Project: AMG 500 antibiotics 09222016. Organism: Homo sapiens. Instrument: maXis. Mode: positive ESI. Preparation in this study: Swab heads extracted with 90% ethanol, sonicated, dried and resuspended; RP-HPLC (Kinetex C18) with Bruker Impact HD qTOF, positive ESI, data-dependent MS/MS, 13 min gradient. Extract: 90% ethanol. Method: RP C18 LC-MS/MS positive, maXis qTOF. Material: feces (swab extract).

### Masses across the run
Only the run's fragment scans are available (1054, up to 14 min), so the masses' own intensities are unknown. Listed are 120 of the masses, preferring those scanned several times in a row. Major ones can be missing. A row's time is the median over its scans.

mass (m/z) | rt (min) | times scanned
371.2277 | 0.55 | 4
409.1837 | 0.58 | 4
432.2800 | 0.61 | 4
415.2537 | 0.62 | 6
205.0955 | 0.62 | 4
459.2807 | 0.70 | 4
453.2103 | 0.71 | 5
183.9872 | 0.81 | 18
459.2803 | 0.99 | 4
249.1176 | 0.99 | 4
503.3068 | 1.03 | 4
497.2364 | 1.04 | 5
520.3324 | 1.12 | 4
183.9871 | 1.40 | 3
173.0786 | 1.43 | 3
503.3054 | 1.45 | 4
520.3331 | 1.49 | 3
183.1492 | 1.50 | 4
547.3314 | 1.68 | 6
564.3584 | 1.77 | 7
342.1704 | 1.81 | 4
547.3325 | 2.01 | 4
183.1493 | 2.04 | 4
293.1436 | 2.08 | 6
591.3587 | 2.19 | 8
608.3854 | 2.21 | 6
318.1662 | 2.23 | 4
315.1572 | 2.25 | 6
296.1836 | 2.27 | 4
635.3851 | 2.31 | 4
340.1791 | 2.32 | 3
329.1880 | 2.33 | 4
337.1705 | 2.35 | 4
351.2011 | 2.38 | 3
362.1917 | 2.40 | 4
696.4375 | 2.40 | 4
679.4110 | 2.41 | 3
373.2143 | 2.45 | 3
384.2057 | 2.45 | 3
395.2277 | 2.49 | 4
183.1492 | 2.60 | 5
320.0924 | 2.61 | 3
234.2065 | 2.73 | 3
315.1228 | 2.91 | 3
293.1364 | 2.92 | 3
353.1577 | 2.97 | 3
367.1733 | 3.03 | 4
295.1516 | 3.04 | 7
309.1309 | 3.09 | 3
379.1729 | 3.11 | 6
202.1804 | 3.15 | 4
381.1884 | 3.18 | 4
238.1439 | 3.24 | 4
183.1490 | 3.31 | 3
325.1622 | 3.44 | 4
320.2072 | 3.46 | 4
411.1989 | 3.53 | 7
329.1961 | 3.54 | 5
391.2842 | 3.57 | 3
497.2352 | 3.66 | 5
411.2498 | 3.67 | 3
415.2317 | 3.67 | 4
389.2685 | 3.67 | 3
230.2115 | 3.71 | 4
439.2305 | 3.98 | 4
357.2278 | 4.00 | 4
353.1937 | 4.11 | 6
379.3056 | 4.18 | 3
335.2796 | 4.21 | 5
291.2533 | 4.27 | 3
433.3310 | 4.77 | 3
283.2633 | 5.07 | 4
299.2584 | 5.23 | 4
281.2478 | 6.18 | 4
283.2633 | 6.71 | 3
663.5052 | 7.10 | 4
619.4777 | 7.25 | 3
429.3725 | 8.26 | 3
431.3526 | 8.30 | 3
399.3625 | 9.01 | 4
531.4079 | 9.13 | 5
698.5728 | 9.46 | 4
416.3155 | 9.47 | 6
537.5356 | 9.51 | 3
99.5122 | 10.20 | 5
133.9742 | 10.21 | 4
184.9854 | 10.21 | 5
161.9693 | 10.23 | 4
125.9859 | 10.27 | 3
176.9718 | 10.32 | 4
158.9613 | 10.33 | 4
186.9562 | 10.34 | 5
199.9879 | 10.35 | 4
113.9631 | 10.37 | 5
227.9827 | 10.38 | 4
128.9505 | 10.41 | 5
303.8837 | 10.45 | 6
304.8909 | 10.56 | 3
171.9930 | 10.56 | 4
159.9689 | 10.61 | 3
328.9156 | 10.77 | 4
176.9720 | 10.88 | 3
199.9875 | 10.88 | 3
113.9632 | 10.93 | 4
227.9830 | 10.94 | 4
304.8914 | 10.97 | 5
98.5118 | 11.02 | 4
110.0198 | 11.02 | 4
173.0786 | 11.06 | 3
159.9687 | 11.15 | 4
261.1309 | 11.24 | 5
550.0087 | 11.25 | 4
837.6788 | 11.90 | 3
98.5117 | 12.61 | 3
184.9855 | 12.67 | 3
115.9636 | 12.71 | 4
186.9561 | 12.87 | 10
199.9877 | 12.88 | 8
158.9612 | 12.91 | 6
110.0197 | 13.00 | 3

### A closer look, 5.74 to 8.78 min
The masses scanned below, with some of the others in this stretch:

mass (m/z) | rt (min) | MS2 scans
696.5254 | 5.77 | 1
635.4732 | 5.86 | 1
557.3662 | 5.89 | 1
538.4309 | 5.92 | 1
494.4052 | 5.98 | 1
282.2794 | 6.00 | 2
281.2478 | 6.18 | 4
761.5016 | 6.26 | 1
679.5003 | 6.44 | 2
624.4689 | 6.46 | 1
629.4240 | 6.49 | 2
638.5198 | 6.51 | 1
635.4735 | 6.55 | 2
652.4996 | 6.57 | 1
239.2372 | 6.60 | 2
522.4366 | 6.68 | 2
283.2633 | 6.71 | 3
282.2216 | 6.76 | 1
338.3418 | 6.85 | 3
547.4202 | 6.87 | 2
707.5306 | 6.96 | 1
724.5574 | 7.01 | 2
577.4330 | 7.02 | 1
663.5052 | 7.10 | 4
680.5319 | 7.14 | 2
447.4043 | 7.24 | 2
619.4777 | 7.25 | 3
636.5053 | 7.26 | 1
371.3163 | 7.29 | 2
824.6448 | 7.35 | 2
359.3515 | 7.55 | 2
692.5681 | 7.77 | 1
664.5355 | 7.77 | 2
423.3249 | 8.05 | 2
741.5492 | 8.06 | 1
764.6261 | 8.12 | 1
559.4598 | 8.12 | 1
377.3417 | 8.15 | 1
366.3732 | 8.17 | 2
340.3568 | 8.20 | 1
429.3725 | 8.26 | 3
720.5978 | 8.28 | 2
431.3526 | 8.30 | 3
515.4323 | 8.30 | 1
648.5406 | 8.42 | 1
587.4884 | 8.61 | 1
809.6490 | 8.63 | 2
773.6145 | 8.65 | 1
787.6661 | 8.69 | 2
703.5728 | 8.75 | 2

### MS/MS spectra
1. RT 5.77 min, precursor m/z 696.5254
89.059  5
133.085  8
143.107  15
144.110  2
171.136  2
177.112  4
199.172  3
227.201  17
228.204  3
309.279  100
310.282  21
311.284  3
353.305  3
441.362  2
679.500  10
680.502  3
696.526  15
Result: Tentatively CCCCCCCCC=CCCCCCCCC(=O)OCCOCCOCCOCCOCCOCCOCCOCCOCCO or a related isomer (C36H70O11, [M+NH4]+). Estimated probability 0.54.
Annotated peaks: 89.059: C4H9O2+; 133.085: C6H13O3+; 143.107: C8H15O2+; 177.112: C8H17O4+; 227.201: C14H27O2+; 309.279: C20H37O2+; 679.500: C36H71O11+ (loss of NH3); 696.526: precursor

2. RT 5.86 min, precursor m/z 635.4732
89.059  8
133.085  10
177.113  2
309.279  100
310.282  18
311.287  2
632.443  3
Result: The ion is C34H67O10+. Estimated probability 0.98. Likely class: Fatty Acyls.
Annotated peaks: 309.279: C20H37O2+

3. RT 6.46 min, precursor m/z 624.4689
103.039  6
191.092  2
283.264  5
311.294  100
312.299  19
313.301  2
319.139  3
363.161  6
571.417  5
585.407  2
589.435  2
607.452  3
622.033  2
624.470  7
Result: Ion C32H66NO10+, likely [M+NH4]+ of C32H62O10; structure open. Estimated probability 0.96. Likely class: Carboxylic acids and derivatives.
Annotated peaks: 103.039: C4H7O3+; 283.264: C18H35O2+; 311.294: C20H39O2+; 571.417: C32H59O8+ (loss of 2 H2O + NH3); 624.470: precursor

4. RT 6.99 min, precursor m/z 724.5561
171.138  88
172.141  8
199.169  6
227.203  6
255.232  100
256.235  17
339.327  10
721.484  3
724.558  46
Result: Ion C38H78NO11+, likely [M+NH4]+ of C38H74O11; structure open. Estimated probability 0.96. Likely class: Glycerolipids.
Annotated peaks: 171.138: C10H19O2+; 199.169: C12H23O2+; 255.232: C16H31O2+; 339.327: C22H43O2+; 724.558: precursor
Possible structures for C38H74O11 [M+NH4]+ (probability): CCCCCCCCCCCCCC(=O)OCCOCCOCCOCCOCCOCCOCCOCCOC(=O)CCCCCCC (in silico) 0.18; CCCCCCCCCCCC(=O)OCCOCCOCCOCCOCCOCCOCCOCCOC(=O)CCCCCCCCC 0.04; other 0.78

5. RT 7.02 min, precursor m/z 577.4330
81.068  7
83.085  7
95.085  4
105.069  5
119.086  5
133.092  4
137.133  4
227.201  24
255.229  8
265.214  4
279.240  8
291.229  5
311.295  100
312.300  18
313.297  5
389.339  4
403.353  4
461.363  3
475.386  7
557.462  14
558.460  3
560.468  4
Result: Ion formula probably C31H61O9+. A better scan would help confirm this. Estimated probability 0.67.
Annotated peaks: 83.085: C6H11+; 105.069: C8H9+; 119.086: C9H11+; 227.201: C14H27O2+; 311.295: C20H39O2+
Possible structures for C31H60O9 [M+H]+ (probability): CCCCCCCCCCCCCCCCCC(=O)OCCOCCOCCOCCOCCOCCC(=O)O 0.24; CCCCCCCCCCCCCCCCCC(=O)OCCOCCOCCOCCOCCOCC(=O)OC 0.09; other 0.67

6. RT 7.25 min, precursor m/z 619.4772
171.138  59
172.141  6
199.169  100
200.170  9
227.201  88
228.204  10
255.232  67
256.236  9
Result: The ion is C34H67O9+. This ion alone may not settle the call. Estimated probability 0.96.
Annotated peaks: 171.138: C10H19O2+; 199.169: C12H23O2+; 227.201: C14H27O2+; 255.232: C16H31O2+

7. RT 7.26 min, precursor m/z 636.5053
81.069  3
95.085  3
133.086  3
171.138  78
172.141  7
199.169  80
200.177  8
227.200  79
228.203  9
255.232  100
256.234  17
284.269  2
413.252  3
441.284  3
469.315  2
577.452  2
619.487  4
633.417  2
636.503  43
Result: Ion C34H70NO9+, likely [M+NH4]+ of C34H66O9; structure open. Estimated probability 0.96.
Annotated peaks: 171.138: C10H19O2+; 199.169: C12H23O2+; 227.200: C14H27O2+; 255.232: C16H31O2+; 636.503: precursor
Possible structures for C34H66O9 [M+NH4]+ (probability): CCCCCCCCCCCCCC(=O)OCCOCCOCCOCCOCCOCCOC(=O)CCCCCCC (in silico) 0.20; CCCCCCCCCCCC(=O)OCCOCCOCCOCCOCCOCCOC(=O)CCCCCCCCC 0.03; other 0.77

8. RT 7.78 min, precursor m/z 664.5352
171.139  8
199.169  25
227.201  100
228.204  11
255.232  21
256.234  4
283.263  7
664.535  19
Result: Tentatively CCCCCCCCCCCCCCCC(=O)OCCOCCOCCOCCOCCOCCOC(=O)CCCCCCC or a related isomer (C36H70O9, [M+NH4]+). Estimated probability 0.52.
Annotated peaks: 199.169: C12H23O2+; 227.201: C14H27O2+; 255.232: C16H31O2+; 283.263: C18H35O2+; 664.535: precursor
Possible structures for C36H70O9 [M+NH4]+ (probability): CCCCCCCCCCCCCCCC(=O)OCCOCCOCCOCCOCCOCCOC(=O)CCCCCCC 0.29; CCCCCCCCCCCC(=O)OCCOCCOCCOCCOCCOCCOC(=O)CCCCCCCCCCC 0.28; CCCCCCCCCCCCCC(=O)OCCOCCOCCOCCOCCOCCOC(=O)CCCCCCCCC (in silico) 0.04; other 0.39

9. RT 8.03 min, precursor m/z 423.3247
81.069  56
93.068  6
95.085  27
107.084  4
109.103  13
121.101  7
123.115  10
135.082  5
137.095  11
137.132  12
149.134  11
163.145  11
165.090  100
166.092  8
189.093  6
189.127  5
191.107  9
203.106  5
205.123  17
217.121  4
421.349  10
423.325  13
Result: The ion is C29H43O2+. Estimated probability 1.00. Likely class: Prenol lipids.
Annotated peaks: 81.069: C6H9+; 95.085: C7H11+; 121.101: C9H13+; 137.132: C10H17+; 165.090: C10H13O2+; 189.127: C13H17O+; 191.107: C12H15O2+; 203.106: C13H15O2+; 205.123: C13H17O2+; 423.325: precursor

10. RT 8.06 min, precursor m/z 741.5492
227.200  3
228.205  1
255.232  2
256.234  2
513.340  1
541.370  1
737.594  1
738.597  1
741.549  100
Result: Ion formula probably C40H78NaO10+. Estimated probability 0.56.
Annotated peaks: 227.200: C14H27O2+; 255.232: C16H31O2+; 513.340: C26H50NaO8+; 541.370: C28H54NaO8+; 741.549: precursor
Possible structures for C40H78O10 [M+Na]+ (probability): CCCCCCCCCCCCCC(=O)OCCOCCOCCOCCOCCOCCOCCOC(=O)CCCCCCCCCCC (in silico) 0.20; other 0.80

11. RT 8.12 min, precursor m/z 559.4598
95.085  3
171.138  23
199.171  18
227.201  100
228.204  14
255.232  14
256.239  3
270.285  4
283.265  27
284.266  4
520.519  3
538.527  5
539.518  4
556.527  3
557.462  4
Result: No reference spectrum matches. Candidate ion formulas, none certain: C32H63O7+, score 0.09.

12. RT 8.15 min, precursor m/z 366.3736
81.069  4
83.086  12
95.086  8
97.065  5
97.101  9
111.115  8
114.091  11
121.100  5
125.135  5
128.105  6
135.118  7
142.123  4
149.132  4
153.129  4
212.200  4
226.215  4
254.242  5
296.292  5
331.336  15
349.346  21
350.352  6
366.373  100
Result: Ion C24H48NO+, likely [M+H]+ of C24H47NO; structure open. Estimated probability 0.94. Likely class: Fatty Acyls.
Annotated peaks: 83.086: C6H11+; 95.086: C7H11+; 97.065: C6H9O+; 97.101: C7H13+; 114.091: C6H12NO+; 121.100: C9H13+; 142.123: C8H16NO+; 149.132: C11H17+; 212.200: C13H26NO+; 226.215: C14H28NO+; 331.336: C24H43+ (loss of H2O + NH3); 349.346: C24H45O+ (loss of NH3); 366.373: precursor

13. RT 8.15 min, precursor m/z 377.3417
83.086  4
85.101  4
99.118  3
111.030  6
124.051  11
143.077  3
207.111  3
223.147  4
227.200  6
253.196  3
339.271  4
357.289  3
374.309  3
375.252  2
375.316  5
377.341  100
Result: Ion C25H45O2+, likely [M+H]+ of C25H44O2; structure open.

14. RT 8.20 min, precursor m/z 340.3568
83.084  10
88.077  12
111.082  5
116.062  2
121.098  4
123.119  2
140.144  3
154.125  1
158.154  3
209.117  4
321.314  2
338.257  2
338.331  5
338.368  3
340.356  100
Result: Ion formula probably C22H46NO+. A better scan would help confirm this.

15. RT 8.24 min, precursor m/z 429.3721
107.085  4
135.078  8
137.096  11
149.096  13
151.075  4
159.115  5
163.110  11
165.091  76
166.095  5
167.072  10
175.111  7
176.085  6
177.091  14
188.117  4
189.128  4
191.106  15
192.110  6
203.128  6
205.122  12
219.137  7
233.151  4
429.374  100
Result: Ion formula probably C29H49O2+. Estimated probability 0.75.
Annotated peaks: 107.085: C8H11+; 137.096: C9H13O+; 149.096: C10H13O+; 151.075: C9H11O2+; 165.091: C10H13O2+; 175.111: C12H15O+; 177.091: C11H13O2+; 189.128: C13H17O+; 191.106: C12H15O2+; 205.122: C13H17O2+; 219.137: C14H19O2+; 429.374: precursor
Possible structures (probability): CC(C)=CCCC(C)CCCC(C)CCCC1(C)CCc2c(C)c(O)c(C)c(C)c2O1 as [M+H]+ 0.19; Tocopherylquinone, CC1=C(C)C(=O)C(CCC(C)(O)CCCC(C)CCCC(C)CCCC(C)C)=C(C)C1=O as [M+H-H2O]+ 0.09; C=C(C)C(CCC(C)CCCC(C)C)CCC1(C)CCc2c(C)c(O)c(C)c(C)c2O1 as [M+H]+ 0.03; other 0.69

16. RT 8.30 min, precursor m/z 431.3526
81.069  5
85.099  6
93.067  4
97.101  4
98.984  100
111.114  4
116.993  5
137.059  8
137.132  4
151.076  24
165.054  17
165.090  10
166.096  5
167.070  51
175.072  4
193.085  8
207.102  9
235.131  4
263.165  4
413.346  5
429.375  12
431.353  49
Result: The ion is C28H47O3+. A better scan would help confirm this.

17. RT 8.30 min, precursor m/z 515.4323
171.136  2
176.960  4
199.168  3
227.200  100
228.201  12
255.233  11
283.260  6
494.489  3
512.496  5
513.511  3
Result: Ion formula probably C30H59O6+. A better scan would help confirm this. Estimated probability 0.84.
Annotated peaks: 227.200: C14H27O2+; 255.233: C16H31O2+
Possible structures for C30H58O6 [M+H]+ (probability): 2-[2-(2-dodecanoyloxyethoxy)ethoxy]ethyl dodecanoate, CCCCCCCCCCCC(=O)OCCOCCOCCOC(=O)CCCCCCCCCCC 0.14; other 0.86

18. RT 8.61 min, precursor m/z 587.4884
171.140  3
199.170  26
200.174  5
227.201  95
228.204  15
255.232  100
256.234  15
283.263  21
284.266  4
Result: Ion formula probably C34H67O7+. Estimated probability 0.90.
Annotated peaks: 199.170: C12H23O2+; 227.201: C14H27O2+; 255.232: C16H31O2+; 283.263: C18H35O2+

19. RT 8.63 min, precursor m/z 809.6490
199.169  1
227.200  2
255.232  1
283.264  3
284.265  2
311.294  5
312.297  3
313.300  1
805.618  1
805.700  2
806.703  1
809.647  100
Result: Tentatively CCCCCCCCCCCCCCCCCC(=O)OCCOCCOCCOCCOCCOCCOC(=O)CCCCCCCCCCCCCCC or a related isomer (C46H90O9, [M+Na]+). This ion alone may not settle the call. Estimated probability 0.57.
Annotated peaks: 199.169: C12H23O2+; 227.200: C14H27O2+; 255.232: C16H31O2+; 283.264: C18H35O2+; 311.294: C20H39O2+; 809.647: precursor

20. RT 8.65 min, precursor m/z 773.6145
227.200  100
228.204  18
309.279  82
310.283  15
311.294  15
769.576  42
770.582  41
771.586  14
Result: Ion formula probably C44H85O10+. Estimated probability 0.66.
Annotated peaks: 227.200: C14H27O2+; 309.279: C20H37O2+; 311.294: C20H39O2+
Possible structures for C44H84O10 [M+H]+ (probability): CCCCCCCCC=CCCCCCCCC(=O)OCCOCCOCCOCCOCCOCCOCCOC(=O)CCCCCCCCCCC (in silico) 0.22; other 0.78

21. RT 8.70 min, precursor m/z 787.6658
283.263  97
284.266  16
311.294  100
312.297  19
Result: Appears at about the same time as scan 19, and the two masses fit one molecule, C46H90O9, as [M+Na]+ there and [M+H]+ here. Tentatively CCCCCCCCCCCCCCCCCC(=O)OCCOCCOCCOCCOCCOCCOC(=O)CCCCCCCCCCCCCCC or a related isomer (C46H90O9, [M+H]+). Estimated probability 0.65.
Annotated peaks: 283.263: C18H35O2+; 311.294: C20H39O2+

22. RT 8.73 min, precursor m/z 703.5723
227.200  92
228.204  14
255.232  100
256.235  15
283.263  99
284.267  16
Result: Likely CCCCCCCCCCCCCCCC(=O)OCCOCCOCCOCCOCCOCCOC(=O)CCCCCCCCCCC or a close isomer (C40H78O9, [M+H]+). Estimated probability 0.72.
Annotated peaks: 227.200: C14H27O2+; 255.232: C16H31O2+; 283.263: C18H35O2+

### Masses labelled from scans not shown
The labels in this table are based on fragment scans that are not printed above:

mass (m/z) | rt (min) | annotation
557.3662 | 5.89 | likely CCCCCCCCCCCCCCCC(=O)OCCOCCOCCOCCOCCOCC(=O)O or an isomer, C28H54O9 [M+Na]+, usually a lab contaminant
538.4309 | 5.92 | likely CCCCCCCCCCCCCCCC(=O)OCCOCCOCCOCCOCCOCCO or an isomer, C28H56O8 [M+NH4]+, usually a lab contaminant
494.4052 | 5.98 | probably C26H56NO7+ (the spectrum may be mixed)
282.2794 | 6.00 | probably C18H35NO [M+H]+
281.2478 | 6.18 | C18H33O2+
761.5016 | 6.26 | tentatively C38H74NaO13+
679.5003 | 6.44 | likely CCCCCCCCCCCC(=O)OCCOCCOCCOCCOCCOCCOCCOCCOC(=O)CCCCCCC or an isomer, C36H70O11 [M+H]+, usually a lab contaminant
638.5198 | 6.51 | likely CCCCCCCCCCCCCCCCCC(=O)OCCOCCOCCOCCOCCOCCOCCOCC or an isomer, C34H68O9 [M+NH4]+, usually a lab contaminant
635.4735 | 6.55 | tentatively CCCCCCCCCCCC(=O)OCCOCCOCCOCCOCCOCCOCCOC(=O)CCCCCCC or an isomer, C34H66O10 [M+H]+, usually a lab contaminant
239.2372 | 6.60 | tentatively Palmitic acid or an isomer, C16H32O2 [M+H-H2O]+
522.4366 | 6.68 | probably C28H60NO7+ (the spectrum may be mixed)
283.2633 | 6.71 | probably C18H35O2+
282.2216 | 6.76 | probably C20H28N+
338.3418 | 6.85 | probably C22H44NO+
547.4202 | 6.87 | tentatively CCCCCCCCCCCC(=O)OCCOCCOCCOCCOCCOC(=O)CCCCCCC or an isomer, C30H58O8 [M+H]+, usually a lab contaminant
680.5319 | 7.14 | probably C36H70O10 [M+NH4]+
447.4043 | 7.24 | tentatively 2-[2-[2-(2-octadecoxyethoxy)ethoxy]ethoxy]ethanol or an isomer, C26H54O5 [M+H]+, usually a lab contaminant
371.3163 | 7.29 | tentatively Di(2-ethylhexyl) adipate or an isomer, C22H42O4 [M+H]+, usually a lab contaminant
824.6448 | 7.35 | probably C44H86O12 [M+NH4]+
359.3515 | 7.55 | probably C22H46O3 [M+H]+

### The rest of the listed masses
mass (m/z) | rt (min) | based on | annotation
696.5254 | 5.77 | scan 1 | tentatively CCCCCCCCC=CCCCCCCCC(=O)OCCOCCOCCOCCOCCOCCOCCOCCOCCO or an isomer, C36H70O11 [M+NH4]+, usually a lab contaminant
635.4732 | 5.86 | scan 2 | C34H67O10+
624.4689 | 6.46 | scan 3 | probably C32H62O10 [M+NH4]+
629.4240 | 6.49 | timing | probably [M+Na]+ of the molecule that gives 624.4689 (C32H62O10)
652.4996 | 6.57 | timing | probably [M+NH4]+ of the molecule that gives 635.4735 (C34H66O10), usually a lab contaminant
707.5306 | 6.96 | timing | probably [M+H]+ of the molecule that gives 724.5574 (C38H74O11)
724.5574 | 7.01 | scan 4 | probably C38H74O11 [M+NH4]+
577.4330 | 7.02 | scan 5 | tentatively C31H61O9+
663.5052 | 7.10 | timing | probably [M+H]+ of the molecule that gives 680.5319 (C36H70O10)
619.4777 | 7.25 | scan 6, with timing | probably [M+H]+ of the molecule that gives 636.5053 (C34H66O9)
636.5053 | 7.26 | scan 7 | probably C34H66O9 [M+NH4]+
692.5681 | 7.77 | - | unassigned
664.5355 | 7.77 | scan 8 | tentatively CCCCCCCCCCCCCCCC(=O)OCCOCCOCCOCCOCCOCCOC(=O)CCCCCCC or an isomer, C36H70O9 [M+NH4]+, usually a lab contaminant
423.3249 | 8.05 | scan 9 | C29H43O2+
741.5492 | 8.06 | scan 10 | tentatively C40H78NaO10+
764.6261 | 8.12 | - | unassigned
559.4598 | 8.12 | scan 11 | unassigned
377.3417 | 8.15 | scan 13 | probably C25H44O2 [M+H]+
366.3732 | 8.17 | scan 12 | probably C24H47NO [M+H]+
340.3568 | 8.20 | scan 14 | tentatively C22H46NO+
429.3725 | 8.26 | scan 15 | tentatively C29H49O2+
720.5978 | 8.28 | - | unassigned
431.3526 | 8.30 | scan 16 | probably C28H47O3+
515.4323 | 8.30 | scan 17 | tentatively C30H59O6+
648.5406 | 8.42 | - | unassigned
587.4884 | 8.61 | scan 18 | tentatively C34H67O7+
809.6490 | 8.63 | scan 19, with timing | probably [M+Na]+ of the molecule that gives 787.6661 (C46H90O9), usually a lab contaminant
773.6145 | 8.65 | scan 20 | tentatively C44H85O10+
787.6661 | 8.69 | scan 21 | tentatively CCCCCCCCCCCCCCCCCC(=O)OCCOCCOCCOCCOCCOCCOC(=O)CCCCCCCCCCCCCCC or an isomer, C46H90O9 [M+H]+, usually a lab contaminant
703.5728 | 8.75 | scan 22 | likely CCCCCCCCCCCCCCCC(=O)OCCOCCOCCOCCOCCOCCOC(=O)CCCCCCCCCCC or an isomer, C40H78O9 [M+H]+, usually a lab contaminant

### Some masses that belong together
- At 6.46 min, 2 masses probably come from one molecule, C32H62O10: 624.4689 [M+NH4]+ and 629.4240 [M+Na]+.
- At 6.55 min, 2 masses probably come from one molecule, tentatively CCCCCCCCCCCC(=O)OCCOCCOCCOCCOCCOCCOCCOC(=O)CCCCCCC or an isomer (C34H66O10), usually a lab contaminant: 635.4735 [M+H]+ and 652.4996 [M+NH4]+.
- At 7.01 min, 2 masses probably come from one molecule, C38H74O11: 724.5574 [M+NH4]+ and 707.5306 [M+H]+.
- At 7.14 min, 2 masses probably come from one molecule, C36H70O10: 680.5319 [M+NH4]+ and 663.5052 [M+H]+.
- At 7.26 min, 2 masses probably come from one molecule, C34H66O9: 636.5053 [M+NH4]+ and 619.4777 [M+H]+.
- At 8.69 min, 2 masses probably come from one molecule, tentatively CCCCCCCCCCCCCCCCCC(=O)OCCOCCOCCOCCOCCOCCOC(=O)CCCCCCCCCCCCCCC or an isomer (C46H90O9), usually a lab contaminant: 787.6661 [M+H]+ and 809.6490 [M+Na]+.